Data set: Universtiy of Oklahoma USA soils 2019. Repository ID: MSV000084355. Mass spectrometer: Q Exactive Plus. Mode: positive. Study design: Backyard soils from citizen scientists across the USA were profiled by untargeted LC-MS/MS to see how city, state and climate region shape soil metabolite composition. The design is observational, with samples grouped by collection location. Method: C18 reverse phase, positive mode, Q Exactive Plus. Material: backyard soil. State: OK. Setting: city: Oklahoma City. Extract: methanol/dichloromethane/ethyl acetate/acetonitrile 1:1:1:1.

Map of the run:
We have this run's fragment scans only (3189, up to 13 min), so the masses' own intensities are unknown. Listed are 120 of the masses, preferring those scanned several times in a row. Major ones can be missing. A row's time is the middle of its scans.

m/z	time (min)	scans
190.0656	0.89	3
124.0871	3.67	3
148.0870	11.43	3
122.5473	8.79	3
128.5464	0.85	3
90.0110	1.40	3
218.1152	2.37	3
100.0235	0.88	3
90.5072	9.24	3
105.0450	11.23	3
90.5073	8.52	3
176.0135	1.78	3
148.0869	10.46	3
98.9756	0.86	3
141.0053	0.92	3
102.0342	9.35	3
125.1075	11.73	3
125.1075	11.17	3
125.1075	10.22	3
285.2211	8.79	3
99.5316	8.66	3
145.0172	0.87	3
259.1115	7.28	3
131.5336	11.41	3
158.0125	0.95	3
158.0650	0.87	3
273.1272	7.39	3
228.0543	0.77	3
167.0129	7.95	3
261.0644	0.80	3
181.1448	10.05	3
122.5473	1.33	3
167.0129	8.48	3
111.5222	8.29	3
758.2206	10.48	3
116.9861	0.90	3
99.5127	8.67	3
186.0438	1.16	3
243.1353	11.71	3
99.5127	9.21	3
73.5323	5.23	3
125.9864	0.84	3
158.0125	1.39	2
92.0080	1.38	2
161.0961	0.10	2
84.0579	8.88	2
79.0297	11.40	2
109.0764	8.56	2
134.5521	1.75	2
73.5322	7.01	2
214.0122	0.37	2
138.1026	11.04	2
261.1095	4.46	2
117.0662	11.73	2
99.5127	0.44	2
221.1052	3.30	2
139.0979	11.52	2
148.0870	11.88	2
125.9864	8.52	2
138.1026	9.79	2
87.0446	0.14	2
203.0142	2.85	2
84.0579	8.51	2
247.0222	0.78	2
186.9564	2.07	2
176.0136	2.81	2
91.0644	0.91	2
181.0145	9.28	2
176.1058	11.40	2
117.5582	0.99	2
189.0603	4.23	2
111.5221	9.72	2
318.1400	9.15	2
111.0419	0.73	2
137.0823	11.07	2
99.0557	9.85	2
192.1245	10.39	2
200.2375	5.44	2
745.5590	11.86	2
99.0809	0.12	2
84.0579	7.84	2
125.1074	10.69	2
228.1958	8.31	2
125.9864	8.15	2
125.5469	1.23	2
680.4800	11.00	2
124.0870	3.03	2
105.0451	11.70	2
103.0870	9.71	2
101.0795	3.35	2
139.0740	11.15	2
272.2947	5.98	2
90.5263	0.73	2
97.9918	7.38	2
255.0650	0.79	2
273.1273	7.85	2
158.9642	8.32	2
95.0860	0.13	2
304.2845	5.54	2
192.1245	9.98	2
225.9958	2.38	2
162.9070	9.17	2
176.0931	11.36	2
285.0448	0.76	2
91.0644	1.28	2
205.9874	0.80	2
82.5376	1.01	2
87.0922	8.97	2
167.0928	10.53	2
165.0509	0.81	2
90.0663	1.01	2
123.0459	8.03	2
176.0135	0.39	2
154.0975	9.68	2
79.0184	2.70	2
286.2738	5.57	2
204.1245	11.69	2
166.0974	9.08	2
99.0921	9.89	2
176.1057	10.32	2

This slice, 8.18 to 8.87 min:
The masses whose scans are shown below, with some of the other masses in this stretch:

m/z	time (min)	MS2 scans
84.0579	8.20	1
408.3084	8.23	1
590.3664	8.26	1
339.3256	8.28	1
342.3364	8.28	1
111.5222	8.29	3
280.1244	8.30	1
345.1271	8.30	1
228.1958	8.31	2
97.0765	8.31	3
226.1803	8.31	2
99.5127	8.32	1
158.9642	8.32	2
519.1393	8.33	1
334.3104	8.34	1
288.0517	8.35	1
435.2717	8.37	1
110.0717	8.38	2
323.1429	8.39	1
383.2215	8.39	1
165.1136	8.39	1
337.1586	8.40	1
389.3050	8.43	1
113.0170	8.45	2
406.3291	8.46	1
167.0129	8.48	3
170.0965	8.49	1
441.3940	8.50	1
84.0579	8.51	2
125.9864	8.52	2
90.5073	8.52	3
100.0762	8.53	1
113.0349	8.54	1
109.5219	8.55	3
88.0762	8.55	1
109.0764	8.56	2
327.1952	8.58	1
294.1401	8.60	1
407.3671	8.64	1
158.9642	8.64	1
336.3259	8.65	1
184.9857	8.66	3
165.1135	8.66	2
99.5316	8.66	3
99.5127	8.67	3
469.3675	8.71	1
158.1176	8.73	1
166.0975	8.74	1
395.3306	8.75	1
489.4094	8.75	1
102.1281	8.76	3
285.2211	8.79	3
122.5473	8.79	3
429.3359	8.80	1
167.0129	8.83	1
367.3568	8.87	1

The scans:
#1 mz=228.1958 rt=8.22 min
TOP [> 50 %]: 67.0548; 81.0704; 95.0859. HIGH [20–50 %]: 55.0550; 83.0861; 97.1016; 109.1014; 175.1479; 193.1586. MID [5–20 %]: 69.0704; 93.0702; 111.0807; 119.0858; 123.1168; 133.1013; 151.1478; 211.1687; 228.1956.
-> Composition C13H26NO2+; not identified further. Confidence 1.00.
Assigned peaks:
  55.0550 = C4H7+
  67.0548 = C5H7+
  69.0704 = C5H9+
  81.0704 = C6H9+
  83.0861 = C6H11+
  93.0702 = C7H9+
  95.0859 = C7H11+
  97.1016 = C7H13+
  109.1014 = C8H13+
  111.0807 = C7H11O+
  119.0858 = C9H11+
  123.1168 = C9H15+
  133.1013 = C10H13+
  151.1478 = C11H19+ loss of C2H7NO2
  175.1479 = C13H19+ loss of 2 H2O + NH3
  193.1586 = C13H21O+ loss of H2O + NH3
  211.1687 = C13H23O2+ loss of NH3
  228.1956 = C13H26NO2+ (precursor)

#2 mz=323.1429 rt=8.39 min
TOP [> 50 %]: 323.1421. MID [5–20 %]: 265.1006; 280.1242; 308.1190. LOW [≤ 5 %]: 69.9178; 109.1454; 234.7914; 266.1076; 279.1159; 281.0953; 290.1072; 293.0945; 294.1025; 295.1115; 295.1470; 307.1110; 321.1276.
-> Neutral losses: C2H4 to 295.1115. Candidate ion formulas, none certain: C16H23N2O3S+, score 0.54. If right, neutral C16H22N2O3S, [M+H]+. Under C16H23N2O3S+: fragment formulas: 307.1110 C15H19N2O3S+, 295.1470 C15H23N2O2S+, 295.1115 C14H19N2O3S+, 293.0945 C14H17N2O3S+, 281.0953 C13H17N2O3S+, 279.1159 C14H19N2O2S+, 265.1006 C13H17N2O2S+. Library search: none.

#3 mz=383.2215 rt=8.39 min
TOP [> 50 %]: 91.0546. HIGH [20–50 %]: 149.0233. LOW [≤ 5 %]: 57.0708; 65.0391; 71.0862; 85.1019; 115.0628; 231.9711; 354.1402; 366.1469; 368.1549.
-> Ion C24H31O4+, likely [M+H]+ of C24H30O4; structure open. Confidence 0.99.
Assigned peaks:
  91.0546 = C7H7+
  149.0233 = C8H5O3+
Chance of each structure for C24H30O4 [M+H]+:
  2-O-benzyl 1-O-nonyl benzene-1,2-dicarboxylate, CCCCCCCCCOC(=O)c1ccccc1C(=O)OCc1ccccc1: 48%
  2-O-benzyl 1-O-(7-methyloctyl) benzene-1,2-dicarboxylate, CC(C)CCCCCCOC(=O)c1ccccc1C(=O)OCc1ccccc1: 6%
  something else: 46%

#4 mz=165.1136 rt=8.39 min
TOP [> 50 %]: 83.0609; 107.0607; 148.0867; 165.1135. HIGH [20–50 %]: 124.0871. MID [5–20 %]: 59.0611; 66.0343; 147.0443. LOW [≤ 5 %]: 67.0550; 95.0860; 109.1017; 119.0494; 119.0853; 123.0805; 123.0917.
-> Composition C8H13N4+; not identified further. Confidence 1.00.
Assigned peaks:
  59.0611 = C2H7N2+
  66.0343 = C4H4N+ loss of C4H9N3
  83.0609 = C4H7N2+ loss of C4H6N2
  107.0607 = C6H7N2+ loss of C2H6N2
  124.0871 = C6H10N3+ loss of C2H3N
  148.0867 = C8H10N3+ loss of NH3
  165.1135 = C8H13N4+ (precursor)

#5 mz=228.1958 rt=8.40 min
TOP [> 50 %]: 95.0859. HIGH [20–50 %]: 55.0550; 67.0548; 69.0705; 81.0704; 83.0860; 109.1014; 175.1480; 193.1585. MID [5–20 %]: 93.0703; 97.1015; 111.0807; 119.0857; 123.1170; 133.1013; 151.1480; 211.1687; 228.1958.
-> Composition C13H26NO2+; not identified further. Confidence 1.00.
Assigned peaks:
  55.0550 = C4H7+
  67.0548 = C5H7+
  69.0705 = C5H9+
  81.0704 = C6H9+
  83.0860 = C6H11+
  93.0703 = C7H9+
  95.0859 = C7H11+
  97.1015 = C7H13+
  109.1014 = C8H13+
  111.0807 = C7H11O+
  119.0857 = C9H11+
  123.1170 = C9H15+
  133.1013 = C10H13+
  151.1480 = C11H19+ loss of C2H7NO2
  175.1480 = C13H19+ loss of 2 H2O + NH3
  193.1585 = C13H21O+ loss of H2O + NH3
  211.1687 = C13H23O2+ loss of NH3
  228.1958 = C13H26NO2+ (precursor)

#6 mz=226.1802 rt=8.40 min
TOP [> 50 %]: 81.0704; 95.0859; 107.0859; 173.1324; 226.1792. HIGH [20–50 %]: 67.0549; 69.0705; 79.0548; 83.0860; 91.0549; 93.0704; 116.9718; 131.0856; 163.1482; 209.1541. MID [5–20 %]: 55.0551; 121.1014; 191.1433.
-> Composition C13H24NO2+; not identified further. Confidence 1.00.
Assigned peaks:
  55.0551 = C4H7+
  67.0549 = C5H7+
  69.0705 = C5H9+
  79.0548 = C6H7+
  81.0704 = C6H9+
  83.0860 = C6H11+
  91.0549 = C7H7+
  93.0704 = C7H9+
  95.0859 = C7H11+
  107.0859 = C8H11+
  121.1014 = C9H13+
  131.0856 = C10H11+
  163.1482 = C12H19+ loss of CH5NO2
  173.1324 = C13H17+ loss of 2 H2O + NH3
  191.1433 = C13H19O+ loss of H2O + NH3
  209.1541 = C13H21O2+ loss of NH3
  226.1792 = C13H24NO2+ (precursor)

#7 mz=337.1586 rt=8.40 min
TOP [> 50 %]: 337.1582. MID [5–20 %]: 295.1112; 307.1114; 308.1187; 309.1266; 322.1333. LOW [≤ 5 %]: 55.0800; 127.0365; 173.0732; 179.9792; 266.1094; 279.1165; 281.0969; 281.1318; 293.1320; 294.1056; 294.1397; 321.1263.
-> Neutral losses: C2H4 to 309.1266, C3H6 to 295.1112. Formula: undetermined. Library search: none.

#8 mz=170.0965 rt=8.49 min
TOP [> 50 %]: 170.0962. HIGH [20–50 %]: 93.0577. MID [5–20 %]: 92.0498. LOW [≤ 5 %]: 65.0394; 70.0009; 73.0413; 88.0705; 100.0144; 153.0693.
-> Composition C12H12N+; not identified further. Confidence 1.00.
Assigned peaks:
  92.0498 = C6H6N+ loss of C6H6
  93.0577 = C6H7N+•
  170.0962 = C12H12N+ (precursor)

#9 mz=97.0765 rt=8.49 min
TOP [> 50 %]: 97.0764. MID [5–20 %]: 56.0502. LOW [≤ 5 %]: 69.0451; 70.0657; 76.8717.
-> Composition C5H9N2+; not identified further. Confidence 1.00.
Assigned peaks:
  56.0502 = C3H6N+ loss of C2H3N
  69.0451 = C3H5N2+ loss of C2H4
  70.0657 = C4H8N+ loss of HCN
  97.0764 = C5H9N2+ (precursor)

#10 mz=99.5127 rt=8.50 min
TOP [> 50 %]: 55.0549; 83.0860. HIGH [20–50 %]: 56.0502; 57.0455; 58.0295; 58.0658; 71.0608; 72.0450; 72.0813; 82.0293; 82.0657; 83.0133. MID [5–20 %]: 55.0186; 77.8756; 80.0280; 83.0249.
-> Formula: undetermined. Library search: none.

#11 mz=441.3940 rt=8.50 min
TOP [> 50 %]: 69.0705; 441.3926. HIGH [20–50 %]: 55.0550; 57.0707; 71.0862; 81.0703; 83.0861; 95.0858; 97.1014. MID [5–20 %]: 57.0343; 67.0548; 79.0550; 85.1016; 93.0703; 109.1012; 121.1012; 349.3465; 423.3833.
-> A weak lead: MG 24:1, C27H52O4, [M+H]+. Confidence 0.59.
Assigned peaks:
  55.0550 = C4H7+
  57.0343 = C3H5O+
  57.0707 = C4H9+
  67.0548 = C5H7+
  69.0705 = C5H9+
  71.0862 = C5H11+
  79.0550 = C6H7+
  81.0703 = C6H9+
  83.0861 = C6H11+
  85.1016 = C6H13+
  93.0703 = C7H9+
  95.0858 = C7H11+
  97.1014 = C7H13+
  109.1012 = C8H13+
  121.1012 = C9H13+
  349.3465 = C24H45O+ loss of C3H8O3
  423.3833 = C27H51O3+ loss of H2O
  441.3926 = C27H53O4+ (precursor)

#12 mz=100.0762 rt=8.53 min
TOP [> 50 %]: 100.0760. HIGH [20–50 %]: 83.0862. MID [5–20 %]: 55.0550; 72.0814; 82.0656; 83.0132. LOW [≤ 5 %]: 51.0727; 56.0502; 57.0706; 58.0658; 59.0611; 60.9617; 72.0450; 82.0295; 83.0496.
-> Composition C5H10NO+; not identified further. Confidence 1.00.
Assigned peaks:
  55.0550 = C4H7+ loss of CH3NO
  56.0502 = C3H6N+ loss of C2H4O
  57.0706 = C4H9+ loss of HNCO
  58.0658 = C3H8N+ loss of C2H2O
  72.0450 = C3H6NO+ loss of C2H4
  72.0814 = C4H10N+ loss of CO
  82.0656 = C5H8N+ loss of H2O
  83.0496 = C5H7O+ loss of NH3
  100.0760 = C5H10NO+ (precursor)

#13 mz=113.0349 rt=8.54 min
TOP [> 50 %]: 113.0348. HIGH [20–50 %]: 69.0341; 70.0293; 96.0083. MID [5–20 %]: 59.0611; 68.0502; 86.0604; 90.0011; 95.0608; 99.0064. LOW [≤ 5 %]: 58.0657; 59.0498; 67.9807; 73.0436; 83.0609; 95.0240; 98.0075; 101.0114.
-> Tentatively Uracil, O=c1cc[nH]c(=O)[nH]1 (C4H4N2O2, [M+H]+).

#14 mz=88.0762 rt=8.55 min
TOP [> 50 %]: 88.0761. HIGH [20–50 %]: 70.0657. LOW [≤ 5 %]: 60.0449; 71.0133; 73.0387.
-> Ion C4H10NO+, likely [M+H]+ of C4H9NO; structure open. Confidence 0.97.
Assigned peaks:
  60.0449 = C2H6NO+ loss of C2H4
  70.0657 = C4H8N+ loss of H2O
  88.0761 = C4H10NO+ (precursor)
Chance of each structure for C4H9NO [M+H]+:
  2-(1-Aziridinyl)ethanol, OCCN1CC1: 32%
  pyrrolidin-3-ol, OC1CCNC1: 6%
  3-aminobutan-2-one, CC(=O)C(C)N: 5%
  something else: 57%

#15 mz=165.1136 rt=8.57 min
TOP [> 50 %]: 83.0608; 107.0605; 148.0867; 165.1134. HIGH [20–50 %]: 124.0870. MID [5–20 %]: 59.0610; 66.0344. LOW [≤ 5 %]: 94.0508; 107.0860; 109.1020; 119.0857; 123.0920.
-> Composition C8H13N4+; not identified further. Confidence 1.00.
Assigned peaks:
  59.0610 = C2H7N2+
  66.0344 = C4H4N+ loss of C4H9N3
  83.0608 = C4H7N2+ loss of C4H6N2
  107.0605 = C6H7N2+ loss of C2H6N2
  124.0870 = C6H10N3+ loss of C2H3N
  148.0867 = C8H10N3+ loss of NH3
  165.1134 = C8H13N4+ (precursor)

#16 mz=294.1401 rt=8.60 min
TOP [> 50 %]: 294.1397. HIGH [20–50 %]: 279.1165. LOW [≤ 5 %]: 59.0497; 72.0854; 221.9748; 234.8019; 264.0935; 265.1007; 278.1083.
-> Tentative composition C18H17FN3+. Confidence 0.68.
Assigned peaks:
  264.0935 = C16H11FN3+ loss of C2H6
  278.1083 = C17H13FN3+ loss of CH4
  279.1165 = C17H14FN3+•
  294.1397 = C18H17FN3+ (precursor)
Chance of each structure for C18H16FN3 [M+H]+:
  CC(=C(C#N)C#N)c1ccc2cc(N(C)CCF)ccc2c1: 29%
  CC(C)(C)c1cc2nc3c4ccccc4c(F)cn3c2cn1: 10%
  CC(C)(C)c1nccc2nc3c4ccccc4c(F)cn3c12: 8%
  CC(C)(C)c1nc2c3ccc(F)cc3c3cnccc3c2[nH]1: 5%
  CC(C)(C)c1nccc2nc3c4ccc(F)cc4ccn3c12: 4%
  something else: 44%

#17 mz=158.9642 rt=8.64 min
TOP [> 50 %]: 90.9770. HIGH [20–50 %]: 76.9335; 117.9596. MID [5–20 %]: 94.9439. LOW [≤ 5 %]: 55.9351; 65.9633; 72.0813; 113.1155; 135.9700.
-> Likely salt cluster ion. Confidence 0.80.

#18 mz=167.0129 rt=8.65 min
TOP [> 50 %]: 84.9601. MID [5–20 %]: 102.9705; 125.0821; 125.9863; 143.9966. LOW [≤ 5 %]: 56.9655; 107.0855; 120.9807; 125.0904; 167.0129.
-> Likely inorganic or metal-containing ion. Confidence 0.80.

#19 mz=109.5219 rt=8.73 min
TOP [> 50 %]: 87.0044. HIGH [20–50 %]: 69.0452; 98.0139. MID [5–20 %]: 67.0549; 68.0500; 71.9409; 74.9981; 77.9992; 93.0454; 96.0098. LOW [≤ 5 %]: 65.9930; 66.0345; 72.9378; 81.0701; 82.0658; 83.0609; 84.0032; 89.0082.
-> Formula: undetermined. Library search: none.

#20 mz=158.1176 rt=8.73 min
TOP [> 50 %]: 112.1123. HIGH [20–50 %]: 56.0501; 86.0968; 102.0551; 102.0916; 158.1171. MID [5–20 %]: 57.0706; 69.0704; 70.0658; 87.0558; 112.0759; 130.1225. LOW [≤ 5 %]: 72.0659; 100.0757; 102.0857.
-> Ion C8H16NO2+, likely [M+H]+ of C8H15NO2; structure open. Confidence 0.86.
Assigned peaks:
  56.0501 = C3H6N+
  57.0706 = C4H9+
  69.0704 = C5H9+ loss of C3H7NO2
  70.0658 = C4H8N+ loss of C4H8O2
  86.0968 = C5H12N+ loss of C3H4O2
  100.0757 = C5H10NO+ loss of C3H6O
  102.0551 = C4H8NO2+ loss of C4H8
  102.0916 = C5H12NO+ loss of C3H4O
  112.0759 = C6H10NO+ loss of C2H6O
  112.1123 = C7H14N+ loss of CH2O2
  130.1225 = C7H16NO+ loss of CO
  158.1171 = C8H16NO2+ (precursor)
Chance of each structure for C8H15NO2 [M+H]+:
  2-(ethenylamino)-4-methylpentanoic acid, C=CNC(CC(C)C)C(=O)O: 13%
  2-methyl-4-(2-methylpropyl)-1,3-oxazolidin-5-one, CC(C)CC1NC(C)OC1=O: 4%
  something else: 83%

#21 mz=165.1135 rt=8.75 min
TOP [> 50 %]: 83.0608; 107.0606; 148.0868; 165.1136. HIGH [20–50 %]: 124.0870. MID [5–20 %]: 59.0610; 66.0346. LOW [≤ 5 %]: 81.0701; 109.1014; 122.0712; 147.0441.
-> Composition C8H13N4+; not identified further. Confidence 1.00.
Assigned peaks:
  59.0610 = C2H7N2+
  66.0346 = C4H4N+ loss of C4H9N3
  83.0608 = C4H7N2+ loss of C4H6N2
  107.0606 = C6H7N2+ loss of C2H6N2
  124.0870 = C6H10N3+ loss of C2H3N
  148.0868 = C8H10N3+ loss of NH3
  165.1136 = C8H13N4+ (precursor)

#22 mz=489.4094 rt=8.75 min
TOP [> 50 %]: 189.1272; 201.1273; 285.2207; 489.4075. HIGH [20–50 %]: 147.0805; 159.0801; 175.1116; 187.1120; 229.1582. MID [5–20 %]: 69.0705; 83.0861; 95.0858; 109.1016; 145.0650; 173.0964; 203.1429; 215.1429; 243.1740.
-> Tentative composition C35H53O+. Confidence 0.57.
Assigned peaks:
  69.0705 = C5H9+
  83.0861 = C6H11+
  95.0858 = C7H11+
  109.1016 = C8H13+
  145.0650 = C10H9O+
  147.0805 = C10H11O+
  159.0801 = C11H11O+
  173.0964 = C12H13O+
  175.1116 = C12H15O+
  187.1120 = C13H15O+
  189.1272 = C13H17O+
  201.1273 = C14H17O+
  203.1429 = C14H19O+
  215.1429 = C15H19O+
  229.1582 = C16H21O+
  243.1740 = C17H23O+
  285.2207 = C20H29O+
  489.4075 = C35H53O+ (precursor)

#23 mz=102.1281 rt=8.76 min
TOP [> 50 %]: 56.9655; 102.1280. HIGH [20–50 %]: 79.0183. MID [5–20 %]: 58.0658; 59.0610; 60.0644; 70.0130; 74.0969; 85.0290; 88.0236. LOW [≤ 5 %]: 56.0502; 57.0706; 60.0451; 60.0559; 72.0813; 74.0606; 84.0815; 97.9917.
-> Composition C6H16N+; not identified further. This scan alone may not settle the call. Some main peaks are unassigned, so the spectrum may be mixed.

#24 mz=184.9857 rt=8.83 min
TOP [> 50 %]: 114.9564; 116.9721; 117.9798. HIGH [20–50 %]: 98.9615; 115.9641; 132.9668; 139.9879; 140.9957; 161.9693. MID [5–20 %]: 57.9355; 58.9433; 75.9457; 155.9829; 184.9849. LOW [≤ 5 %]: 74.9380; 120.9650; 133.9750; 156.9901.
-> Likely inorganic or metal-containing ion. Confidence 0.80.

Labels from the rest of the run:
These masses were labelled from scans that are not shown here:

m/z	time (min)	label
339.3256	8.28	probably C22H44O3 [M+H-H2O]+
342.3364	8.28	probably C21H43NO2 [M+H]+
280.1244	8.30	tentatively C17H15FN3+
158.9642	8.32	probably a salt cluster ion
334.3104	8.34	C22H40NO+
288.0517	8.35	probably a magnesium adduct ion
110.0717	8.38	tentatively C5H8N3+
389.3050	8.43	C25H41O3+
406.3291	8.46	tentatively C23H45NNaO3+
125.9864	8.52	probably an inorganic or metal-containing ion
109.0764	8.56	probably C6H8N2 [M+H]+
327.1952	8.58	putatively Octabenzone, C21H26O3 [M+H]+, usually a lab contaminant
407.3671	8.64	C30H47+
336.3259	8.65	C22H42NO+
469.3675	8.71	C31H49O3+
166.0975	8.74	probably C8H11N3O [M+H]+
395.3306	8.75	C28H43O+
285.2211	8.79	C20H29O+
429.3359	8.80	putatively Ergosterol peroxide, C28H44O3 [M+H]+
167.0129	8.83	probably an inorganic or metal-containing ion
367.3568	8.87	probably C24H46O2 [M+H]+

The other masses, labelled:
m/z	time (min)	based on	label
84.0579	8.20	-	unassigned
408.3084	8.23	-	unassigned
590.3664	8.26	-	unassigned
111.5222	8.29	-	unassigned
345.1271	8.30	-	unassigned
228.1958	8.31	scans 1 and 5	C13H26NO2+
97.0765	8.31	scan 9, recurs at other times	C5H9N2+ (perhaps background, or a peak's tail)
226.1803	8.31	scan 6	C13H24NO2+
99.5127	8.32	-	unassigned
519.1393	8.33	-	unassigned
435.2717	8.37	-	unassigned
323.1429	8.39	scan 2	unassigned
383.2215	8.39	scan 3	probably C24H30O4 [M+H]+
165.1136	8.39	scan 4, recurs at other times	C8H13N4+ (perhaps background, or a peak's tail)
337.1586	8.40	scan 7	unassigned
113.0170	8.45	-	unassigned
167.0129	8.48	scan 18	probably an inorganic or metal-containing ion
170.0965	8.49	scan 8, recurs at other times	C12H12N+ (perhaps background, or a peak's tail)
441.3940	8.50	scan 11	tentatively MG 24:1, C27H52O4 [M+H]+
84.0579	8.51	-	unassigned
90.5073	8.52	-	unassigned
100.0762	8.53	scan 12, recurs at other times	C5H10NO+ (perhaps background, or a peak's tail)
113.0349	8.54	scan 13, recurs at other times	tentatively Uracil, C4H4N2O2 [M+H]+ (perhaps background, or a peak's tail)
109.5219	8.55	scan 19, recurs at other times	unassigned (perhaps background, or a peak's tail)
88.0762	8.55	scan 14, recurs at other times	probably C4H9NO [M+H]+ (perhaps background, or a peak's tail)
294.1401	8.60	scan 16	tentatively C18H17FN3+
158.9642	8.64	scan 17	probably a salt cluster ion
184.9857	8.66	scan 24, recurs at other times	probably an inorganic or metal-containing ion (perhaps background, or a peak's tail)
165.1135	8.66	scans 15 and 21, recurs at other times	C8H13N4+ (perhaps background, or a peak's tail)
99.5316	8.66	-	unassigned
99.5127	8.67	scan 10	unassigned
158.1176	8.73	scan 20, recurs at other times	probably C8H15NO2 [M+H]+ (perhaps background, or a peak's tail)
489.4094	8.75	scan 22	tentatively C35H53O+
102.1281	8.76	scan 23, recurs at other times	probably C6H16N+ (the spectrum may be mixed) (perhaps background, or a peak's tail)
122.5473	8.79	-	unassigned